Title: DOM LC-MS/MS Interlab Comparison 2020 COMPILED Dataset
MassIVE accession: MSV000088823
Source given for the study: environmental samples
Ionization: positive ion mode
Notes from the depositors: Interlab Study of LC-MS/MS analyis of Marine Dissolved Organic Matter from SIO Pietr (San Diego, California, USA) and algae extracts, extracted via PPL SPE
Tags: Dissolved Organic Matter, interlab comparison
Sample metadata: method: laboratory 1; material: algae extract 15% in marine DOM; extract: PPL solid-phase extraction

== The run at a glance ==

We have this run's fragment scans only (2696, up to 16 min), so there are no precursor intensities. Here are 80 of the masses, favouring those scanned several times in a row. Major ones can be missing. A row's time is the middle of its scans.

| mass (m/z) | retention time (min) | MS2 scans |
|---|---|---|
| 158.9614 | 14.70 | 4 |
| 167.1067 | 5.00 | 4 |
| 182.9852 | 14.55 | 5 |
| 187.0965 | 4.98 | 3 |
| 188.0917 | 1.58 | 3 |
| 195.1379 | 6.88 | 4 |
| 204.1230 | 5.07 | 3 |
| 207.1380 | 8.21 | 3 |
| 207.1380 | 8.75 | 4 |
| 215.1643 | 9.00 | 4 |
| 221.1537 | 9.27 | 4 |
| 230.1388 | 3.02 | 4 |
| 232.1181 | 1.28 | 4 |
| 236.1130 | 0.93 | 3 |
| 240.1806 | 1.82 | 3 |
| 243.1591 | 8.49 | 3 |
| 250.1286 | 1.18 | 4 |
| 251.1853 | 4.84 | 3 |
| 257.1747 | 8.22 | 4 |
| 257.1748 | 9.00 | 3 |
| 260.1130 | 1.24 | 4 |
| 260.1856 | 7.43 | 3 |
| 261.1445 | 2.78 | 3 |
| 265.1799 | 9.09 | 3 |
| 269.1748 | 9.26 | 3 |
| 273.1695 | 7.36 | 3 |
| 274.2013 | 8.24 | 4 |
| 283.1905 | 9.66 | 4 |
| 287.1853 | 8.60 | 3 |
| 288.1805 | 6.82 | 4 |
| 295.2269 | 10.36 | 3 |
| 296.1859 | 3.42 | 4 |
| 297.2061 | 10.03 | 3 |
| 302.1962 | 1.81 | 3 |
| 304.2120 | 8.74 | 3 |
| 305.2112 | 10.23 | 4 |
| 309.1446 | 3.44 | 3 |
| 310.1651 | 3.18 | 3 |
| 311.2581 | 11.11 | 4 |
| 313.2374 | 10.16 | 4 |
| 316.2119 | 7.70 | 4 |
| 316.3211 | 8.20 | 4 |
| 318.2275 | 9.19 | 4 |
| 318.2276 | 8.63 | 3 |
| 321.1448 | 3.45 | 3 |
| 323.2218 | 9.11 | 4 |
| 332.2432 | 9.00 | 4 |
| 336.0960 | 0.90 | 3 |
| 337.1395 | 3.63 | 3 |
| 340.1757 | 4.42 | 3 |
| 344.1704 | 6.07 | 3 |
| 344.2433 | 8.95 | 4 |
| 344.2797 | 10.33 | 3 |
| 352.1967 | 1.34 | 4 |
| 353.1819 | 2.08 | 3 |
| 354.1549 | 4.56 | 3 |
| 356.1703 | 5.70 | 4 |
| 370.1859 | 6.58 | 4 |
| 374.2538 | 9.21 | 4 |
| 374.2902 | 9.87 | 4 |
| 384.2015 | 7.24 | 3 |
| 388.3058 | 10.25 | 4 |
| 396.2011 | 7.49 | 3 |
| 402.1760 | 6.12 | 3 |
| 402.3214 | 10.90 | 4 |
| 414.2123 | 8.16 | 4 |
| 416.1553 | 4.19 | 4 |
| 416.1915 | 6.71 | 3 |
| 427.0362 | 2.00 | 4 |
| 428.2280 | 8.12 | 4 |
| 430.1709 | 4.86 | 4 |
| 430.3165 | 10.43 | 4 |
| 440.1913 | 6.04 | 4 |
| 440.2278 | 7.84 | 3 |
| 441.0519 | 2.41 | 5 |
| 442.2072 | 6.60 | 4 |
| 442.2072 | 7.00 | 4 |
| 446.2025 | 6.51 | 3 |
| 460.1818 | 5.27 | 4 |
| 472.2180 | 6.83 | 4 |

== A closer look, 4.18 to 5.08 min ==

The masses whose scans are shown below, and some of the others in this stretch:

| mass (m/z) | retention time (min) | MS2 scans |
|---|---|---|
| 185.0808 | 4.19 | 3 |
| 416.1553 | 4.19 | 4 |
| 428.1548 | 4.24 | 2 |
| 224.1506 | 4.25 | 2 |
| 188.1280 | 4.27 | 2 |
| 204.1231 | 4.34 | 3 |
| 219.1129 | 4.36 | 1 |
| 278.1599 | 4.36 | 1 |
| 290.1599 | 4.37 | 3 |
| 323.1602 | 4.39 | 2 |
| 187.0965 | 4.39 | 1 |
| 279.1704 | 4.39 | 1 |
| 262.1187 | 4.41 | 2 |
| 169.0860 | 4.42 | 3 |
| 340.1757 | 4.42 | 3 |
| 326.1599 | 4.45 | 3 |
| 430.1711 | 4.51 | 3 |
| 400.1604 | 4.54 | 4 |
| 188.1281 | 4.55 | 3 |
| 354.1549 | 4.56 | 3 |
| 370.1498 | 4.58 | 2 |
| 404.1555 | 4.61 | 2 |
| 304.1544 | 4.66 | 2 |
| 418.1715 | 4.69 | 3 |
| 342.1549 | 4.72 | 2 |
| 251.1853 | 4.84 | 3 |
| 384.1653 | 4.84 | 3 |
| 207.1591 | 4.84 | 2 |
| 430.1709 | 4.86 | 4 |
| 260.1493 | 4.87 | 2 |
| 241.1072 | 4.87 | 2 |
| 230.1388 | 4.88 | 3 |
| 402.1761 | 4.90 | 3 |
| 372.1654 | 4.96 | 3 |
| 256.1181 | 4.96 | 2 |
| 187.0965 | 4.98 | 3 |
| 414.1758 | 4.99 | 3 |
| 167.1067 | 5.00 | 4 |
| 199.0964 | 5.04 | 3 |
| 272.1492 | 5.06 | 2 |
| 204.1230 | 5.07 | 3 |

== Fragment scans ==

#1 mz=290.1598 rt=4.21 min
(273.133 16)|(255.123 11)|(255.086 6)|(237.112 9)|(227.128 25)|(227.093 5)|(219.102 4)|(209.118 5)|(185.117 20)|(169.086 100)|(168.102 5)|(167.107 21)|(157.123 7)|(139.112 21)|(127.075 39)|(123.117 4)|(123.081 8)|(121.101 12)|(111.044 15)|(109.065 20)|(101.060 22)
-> Composition C13H24NO6+; not identified further.
Peak assignments: 273.133: C13H21O6+; 255.123: C13H19O5+; 237.112: C13H17O4+; 227.128: C12H19O4+; 219.102: C13H15O3+; 209.118: C12H17O3+; 185.117: C10H17O3+; 169.086: C9H13O3+; 168.102: C9H14NO2+; 167.107: C10H15O2+; 157.123: C9H17O2+; 139.112: C9H15O+; 127.075: C7H11O2+; 123.117: C9H15+; 123.081: C8H11O+; 121.101: C9H13+; 111.044: C6H7O2+; 109.065: C7H9O+; 101.060: C5H9O2+

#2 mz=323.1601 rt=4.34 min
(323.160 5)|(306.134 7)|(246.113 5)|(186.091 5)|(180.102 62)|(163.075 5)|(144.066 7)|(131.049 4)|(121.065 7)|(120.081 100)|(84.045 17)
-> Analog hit: 3-amino-4-((1-methoxy-1-oxo-3-phenylpropan-2-yl)amino)-2-oxobutanoic acid pentanoyl chloride | CCCCC(=O)NC(CNC(Cc1ccccc1)C(=O)OC)C(=O)C(=O)O | [M+H]+ | delta -56.0262 | -C3H4O. That gives C16H22N2O5 ([M+H]+). The link is tentative.
Peak assignments: 323.160: C16H23N2O5+ precursor; 180.102: C10H14NO2+; 163.075: C10H11O2+; 144.066: C6H10NO3+; 131.049: C9H7O+; 121.065: C8H9O+; 120.081: C8H10N+

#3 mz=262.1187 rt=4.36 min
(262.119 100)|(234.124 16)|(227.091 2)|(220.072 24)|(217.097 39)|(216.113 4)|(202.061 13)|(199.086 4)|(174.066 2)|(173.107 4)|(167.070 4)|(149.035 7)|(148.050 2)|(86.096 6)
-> Neutral formula C13H15N3O3 ([M+H]+); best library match Imazapyr, SMILES CC(C)C1(C)N=C(c2ncccc2C(=O)O)NC1=O.
Peak assignments: 262.119: C13H16N3O3+ precursor; 234.124: C12H16N3O2+; 220.072: C10H10N3O3+; 217.097: C12H13N2O2+; 216.113: C12H14N3O+; 202.061: C10H8N3O2+; 199.086: C12H11N2O+; 174.066: C9H8N3O+; 173.107: C11H13N2+; 149.035: C7H5N2O2+; 148.050: C7H6N3O+; 86.096: C5H12N+

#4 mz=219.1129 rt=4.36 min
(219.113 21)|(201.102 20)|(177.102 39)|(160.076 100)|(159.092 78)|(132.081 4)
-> Ion C12H15N2O2+, likely [M+H]+ of C12H14N2O2; structure open.
Peak assignments: 219.113: C12H15N2O2+ precursor; 201.102: C12H13N2O+; 177.102: C10H13N2O+; 160.076: C10H10NO+; 159.092: C10H11N2+; 132.081: C9H10N+
Ranked candidates for C12H14N2O2 [M+H]+: N-Acetylserotonin, CC(=O)NCCc1c[nH]c2ccc(O)cc12 0.11; 3a-acetoxyl-1,2,3,3a,8,8a-hexahydropyrrolo-[2,3-b]indol, CC(=O)OC12CCNC1Nc1ccccc12 0.03; other 0.86

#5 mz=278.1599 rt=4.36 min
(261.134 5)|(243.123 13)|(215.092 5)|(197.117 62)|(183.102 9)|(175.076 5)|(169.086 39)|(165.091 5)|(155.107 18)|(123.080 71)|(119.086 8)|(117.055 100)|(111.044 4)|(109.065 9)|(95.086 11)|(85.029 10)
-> Ion C12H24NO6+, likely [M+NH4]+ of C12H20O6; structure open.
Peak assignments: 261.134: C12H21O6+; 243.123: C12H19O5+; 215.092: C10H15O5+; 197.117: C11H17O3+; 183.102: C10H15O3+; 175.076: C11H11O2+; 169.086: C9H13O3+; 165.091: C10H13O2+; 155.107: C9H15O2+; 123.080: C8H11O+; 119.086: C9H11+; 117.055: C5H9O3+; 111.044: C6H7O2+; 109.065: C7H9O+; 95.086: C7H11+; 85.029: C4H5O2+

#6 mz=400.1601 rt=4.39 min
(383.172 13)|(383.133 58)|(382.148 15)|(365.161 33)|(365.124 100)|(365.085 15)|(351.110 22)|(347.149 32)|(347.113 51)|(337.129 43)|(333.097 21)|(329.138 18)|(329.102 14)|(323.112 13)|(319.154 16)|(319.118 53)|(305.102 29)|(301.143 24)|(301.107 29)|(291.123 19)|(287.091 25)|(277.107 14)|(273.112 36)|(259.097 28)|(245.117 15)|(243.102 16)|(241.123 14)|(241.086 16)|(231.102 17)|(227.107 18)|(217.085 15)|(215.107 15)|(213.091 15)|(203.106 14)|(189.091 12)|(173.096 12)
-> Composition C18H26NO9+; not identified further.
Peak assignments: 383.133: C18H23O9+; 365.124: C18H21O8+; 347.113: C18H19O7+; 337.129: C17H21O7+; 333.097: C17H17O7+; 329.102: C18H17O6+; 323.112: C16H19O7+; 319.118: C17H19O6+; 305.102: C16H17O6+; 301.107: C17H17O5+; 291.123: C16H19O5+; 287.091: C16H15O5+; 277.107: C15H17O5+; 273.112: C16H17O4+; 259.097: C15H15O4+; 245.117: C15H17O3+; 243.102: C15H15O3+; 241.123: C16H17O2+; 241.086: C15H13O3+; 231.102: C14H15O3+; 227.107: C15H15O2+; 217.085: C13H13O3+; 215.107: C14H15O2+; 213.091: C14H13O2+; 203.106: C13H15O2+; 189.091: C12H13O2+; 173.096: C12H13O+

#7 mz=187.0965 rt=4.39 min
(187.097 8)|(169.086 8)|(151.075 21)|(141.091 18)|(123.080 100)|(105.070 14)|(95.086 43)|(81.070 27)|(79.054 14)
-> Composition C9H15O4+; not identified further.
Peak assignments: 187.097: C9H15O4+ precursor; 169.086: C9H13O3+; 151.075: C9H11O2+; 141.091: C8H13O2+; 123.080: C8H11O+; 105.070: C8H9+; 95.086: C7H11+; 81.070: C6H9+; 79.054: C6H7+

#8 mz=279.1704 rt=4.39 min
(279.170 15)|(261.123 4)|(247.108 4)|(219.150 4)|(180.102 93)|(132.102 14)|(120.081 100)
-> Ion C15H23N2O3+, likely [M+H]+ of C15H22N2O3; structure open.
Peak assignments: 279.170: C15H23N2O3+ precursor; 219.150: C13H19N2O+; 180.102: C10H14NO2+; 132.102: C6H14NO2+; 120.081: C8H10N+
Ranked candidates for C15H22N2O3 [M+H]+: COC(=O)C(Cc1ccccc1)NC(=O)C(N)C(C)C 0.19; other 0.81

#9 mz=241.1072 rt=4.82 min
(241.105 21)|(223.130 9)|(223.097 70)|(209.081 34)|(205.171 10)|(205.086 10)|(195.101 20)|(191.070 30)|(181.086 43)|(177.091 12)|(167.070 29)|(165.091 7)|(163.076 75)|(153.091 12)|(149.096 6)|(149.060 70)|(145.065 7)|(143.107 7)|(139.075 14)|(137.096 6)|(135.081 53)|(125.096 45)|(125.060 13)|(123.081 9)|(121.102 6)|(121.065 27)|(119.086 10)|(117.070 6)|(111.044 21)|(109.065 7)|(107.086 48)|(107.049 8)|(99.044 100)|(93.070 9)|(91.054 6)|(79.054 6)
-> Composition C12H17O5+; not identified further.
Peak assignments: 241.105: C12H17O5+ precursor; 223.097: C12H15O4+; 209.081: C11H13O4+; 205.086: C12H13O3+; 195.101: C11H15O3+; 191.070: C11H11O3+; 181.086: C10H13O3+; 177.091: C11H13O2+; 167.070: C9H11O3+; 165.091: C10H13O2+; 163.076: C10H11O2+; 153.091: C9H13O2+; 149.096: C10H13O+; 149.060: C9H9O2+; 145.065: C10H9O+; 143.107: C8H15O2+; 139.075: C8H11O2+; 137.096: C9H13O+; 135.081: C9H11O+; 125.096: C8H13O+; 125.060: C7H9O2+; 123.081: C8H11O+; 121.102: C9H13+; 121.065: C8H9O+; 119.086: C9H11+; 117.070: C9H9+; 111.044: C6H7O2+; 109.065: C7H9O+; 107.086: C8H11+; 107.049: C7H7O+; 99.044: C5H7O2+; 93.070: C7H9+; 91.054: C7H7+; 79.054: C6H7+

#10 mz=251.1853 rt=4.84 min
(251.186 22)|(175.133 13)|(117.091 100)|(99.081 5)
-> Composition C12H27O5+; not identified further.
Peak assignments: 251.186: C12H27O5+ precursor; 175.133: C9H19O3+; 117.091: C6H13O2+; 99.081: C6H11O+

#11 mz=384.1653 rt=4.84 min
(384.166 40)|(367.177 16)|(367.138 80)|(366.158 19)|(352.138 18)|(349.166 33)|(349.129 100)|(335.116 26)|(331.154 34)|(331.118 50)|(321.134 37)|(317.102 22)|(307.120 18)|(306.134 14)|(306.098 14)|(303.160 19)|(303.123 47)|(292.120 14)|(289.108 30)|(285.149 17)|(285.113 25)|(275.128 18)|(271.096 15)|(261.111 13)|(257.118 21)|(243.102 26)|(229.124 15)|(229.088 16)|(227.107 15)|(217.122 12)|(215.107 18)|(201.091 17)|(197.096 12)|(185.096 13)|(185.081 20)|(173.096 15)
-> Composition C18H26NO8+; not identified further.
Peak assignments: 384.166: C18H26NO8+ precursor; 367.138: C18H23O8+; 352.138: C17H22NO7+; 349.129: C18H21O7+; 331.118: C18H19O6+; 321.134: C17H21O6+; 317.102: C17H17O6+; 306.134: C16H20NO5+; 306.098: C15H16NO6+; 303.123: C17H19O5+; 289.108: C16H17O5+; 285.113: C17H17O4+; 275.128: C16H19O4+; 271.096: C16H15O4+; 257.118: C16H17O3+; 243.102: C15H15O3+; 227.107: C15H15O2+; 217.122: C14H17O2+; 215.107: C14H15O2+; 201.091: C13H13O2+; 197.096: C14H13O+; 185.096: C13H13O+; 185.081: C9H13O4+; 173.096: C12H13O+

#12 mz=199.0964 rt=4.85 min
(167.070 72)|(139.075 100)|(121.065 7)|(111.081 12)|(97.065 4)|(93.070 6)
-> Composition C10H15O4+; not identified further.
Peak assignments: 167.070: C9H11O3+; 139.075: C8H11O2+; 121.065: C8H9O+; 111.081: C7H11O+; 97.065: C6H9O+; 93.070: C7H9+

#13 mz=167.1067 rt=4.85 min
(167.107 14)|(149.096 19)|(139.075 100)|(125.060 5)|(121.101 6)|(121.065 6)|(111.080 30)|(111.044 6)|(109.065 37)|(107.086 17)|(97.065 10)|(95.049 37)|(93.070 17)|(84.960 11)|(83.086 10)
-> Composition C10H15O2+; not identified further.
Peak assignments: 167.107: C10H15O2+ precursor; 149.096: C10H13O+; 139.075: C8H11O2+; 125.060: C7H9O2+; 121.101: C9H13+; 121.065: C8H9O+; 111.080: C7H11O+; 111.044: C6H7O2+; 109.065: C7H9O+; 107.086: C8H11+; 97.065: C6H9O+; 95.049: C6H7O+; 93.070: C7H9+; 83.086: C6H11+

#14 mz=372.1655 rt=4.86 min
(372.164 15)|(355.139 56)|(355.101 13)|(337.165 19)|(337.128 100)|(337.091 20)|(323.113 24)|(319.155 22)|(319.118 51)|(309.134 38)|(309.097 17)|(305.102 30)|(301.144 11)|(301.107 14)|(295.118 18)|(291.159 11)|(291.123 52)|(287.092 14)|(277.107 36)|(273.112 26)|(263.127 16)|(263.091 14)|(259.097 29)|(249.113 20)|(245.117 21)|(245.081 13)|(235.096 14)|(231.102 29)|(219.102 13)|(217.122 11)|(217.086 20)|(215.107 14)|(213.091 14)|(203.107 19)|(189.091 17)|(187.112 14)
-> Ion C17H26NO8+, likely [M+NH4]+ of C17H22O8; structure open.
Peak assignments: 372.164: C17H26NO8+ precursor; 355.139: C17H23O8+; 337.128: C17H21O7+; 323.113: C16H19O7+; 319.118: C17H19O6+; 309.134: C16H21O6+; 309.097: C15H17O7+; 305.102: C16H17O6+; 301.107: C17H17O5+; 295.118: C15H19O6+; 291.123: C16H19O5+; 287.092: C16H15O5+; 277.107: C15H17O5+; 273.112: C16H17O4+; 263.127: C15H19O4+; 263.091: C14H15O5+; 259.097: C15H15O4+; 249.113: C14H17O4+; 245.117: C15H17O3+; 245.081: C14H13O4+; 235.096: C13H15O4+; 231.102: C14H15O3+; 219.102: C13H15O3+; 217.122: C14H17O2+; 215.107: C14H15O2+; 213.091: C14H13O2+; 203.107: C13H15O2+; 189.091: C12H13O2+; 187.112: C13H15O+

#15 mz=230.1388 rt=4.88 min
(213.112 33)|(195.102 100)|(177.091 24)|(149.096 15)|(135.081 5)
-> Composition C11H20NO4+; not identified further.
Peak assignments: 213.112: C11H17O4+; 195.102: C11H15O3+; 177.091: C11H13O2+; 149.096: C10H13O+; 135.081: C9H11O+

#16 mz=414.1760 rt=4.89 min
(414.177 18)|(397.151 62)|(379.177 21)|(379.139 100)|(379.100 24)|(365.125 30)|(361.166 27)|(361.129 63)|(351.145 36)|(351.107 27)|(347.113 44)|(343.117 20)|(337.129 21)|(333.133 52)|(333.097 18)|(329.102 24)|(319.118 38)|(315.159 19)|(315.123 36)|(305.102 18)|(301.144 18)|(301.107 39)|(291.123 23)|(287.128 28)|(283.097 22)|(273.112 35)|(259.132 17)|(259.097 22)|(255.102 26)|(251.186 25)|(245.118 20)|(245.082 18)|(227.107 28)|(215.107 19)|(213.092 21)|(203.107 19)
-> Ion C19H28NO9+, likely [M+NH4]+ of C19H24O9; structure open.
Peak assignments: 414.177: C19H28NO9+ precursor; 379.139: C19H23O8+; 361.129: C19H21O7+; 351.145: C18H23O7+; 351.107: C17H19O8+; 347.113: C18H19O7+; 343.117: C19H19O6+; 337.129: C17H21O7+; 333.133: C18H21O6+; 333.097: C17H17O7+; 329.102: C18H17O6+; 319.118: C17H19O6+; 315.123: C18H19O5+; 305.102: C16H17O6+; 301.144: C18H21O4+; 301.107: C17H17O5+; 291.123: C16H19O5+; 287.128: C17H19O4+; 283.097: C17H15O4+; 273.112: C16H17O4+; 259.132: C16H19O3+; 255.102: C16H15O3+; 245.118: C15H17O3+; 227.107: C15H15O2+; 215.107: C14H15O2+; 213.092: C14H13O2+; 203.107: C13H15O2+

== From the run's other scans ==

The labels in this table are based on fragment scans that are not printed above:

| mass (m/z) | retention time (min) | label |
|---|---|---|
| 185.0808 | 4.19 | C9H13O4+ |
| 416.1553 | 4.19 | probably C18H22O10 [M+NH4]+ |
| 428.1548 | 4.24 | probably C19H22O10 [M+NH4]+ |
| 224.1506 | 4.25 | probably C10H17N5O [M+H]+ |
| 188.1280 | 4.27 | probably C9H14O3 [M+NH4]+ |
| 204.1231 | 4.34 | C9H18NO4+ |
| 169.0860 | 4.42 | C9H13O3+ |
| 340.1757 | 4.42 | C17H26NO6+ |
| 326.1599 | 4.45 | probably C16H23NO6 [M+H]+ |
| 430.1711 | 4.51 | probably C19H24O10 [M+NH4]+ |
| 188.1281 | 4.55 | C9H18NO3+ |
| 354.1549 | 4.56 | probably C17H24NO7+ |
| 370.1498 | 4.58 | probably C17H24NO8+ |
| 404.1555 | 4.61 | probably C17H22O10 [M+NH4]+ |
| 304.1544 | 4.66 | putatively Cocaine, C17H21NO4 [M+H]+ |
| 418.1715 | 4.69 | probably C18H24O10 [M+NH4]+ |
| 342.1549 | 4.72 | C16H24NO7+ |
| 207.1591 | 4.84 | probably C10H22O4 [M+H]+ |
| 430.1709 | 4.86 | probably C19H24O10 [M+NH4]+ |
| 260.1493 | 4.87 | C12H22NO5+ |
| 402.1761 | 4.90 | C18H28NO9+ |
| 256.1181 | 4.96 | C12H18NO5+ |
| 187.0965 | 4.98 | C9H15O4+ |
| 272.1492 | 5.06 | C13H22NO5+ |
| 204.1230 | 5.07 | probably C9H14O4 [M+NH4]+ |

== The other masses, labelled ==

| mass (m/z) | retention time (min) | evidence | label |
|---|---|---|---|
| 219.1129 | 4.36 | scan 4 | probably C12H14N2O2 [M+H]+ |
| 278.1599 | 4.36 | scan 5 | probably C12H20O6 [M+NH4]+ |
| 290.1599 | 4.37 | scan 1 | C13H24NO6+ |
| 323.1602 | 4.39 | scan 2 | probably C16H22N2O5 [M+H]+ |
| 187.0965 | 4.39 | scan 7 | C9H15O4+ |
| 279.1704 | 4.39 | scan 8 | probably C15H22N2O3 [M+H]+ |
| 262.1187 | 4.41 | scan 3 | putatively Imazapyr, C13H15N3O3 [M+H]+ |
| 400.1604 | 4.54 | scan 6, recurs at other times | C18H26NO9+ (perhaps background, or a peak's tail) |
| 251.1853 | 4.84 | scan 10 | C12H27O5+ |
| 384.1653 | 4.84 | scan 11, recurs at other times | C18H26NO8+ (perhaps background, or a peak's tail) |
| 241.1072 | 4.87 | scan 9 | C12H17O5+ |
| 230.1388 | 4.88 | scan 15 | C11H20NO4+ |
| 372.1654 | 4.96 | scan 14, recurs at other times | probably C17H22O8 [M+NH4]+ (perhaps background, or a peak's tail) |
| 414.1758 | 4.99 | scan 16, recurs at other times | probably C19H24O9 [M+NH4]+ (perhaps background, or a peak's tail) |
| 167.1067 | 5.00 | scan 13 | C10H15O2+ |
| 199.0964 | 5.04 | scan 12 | C10H15O4+ |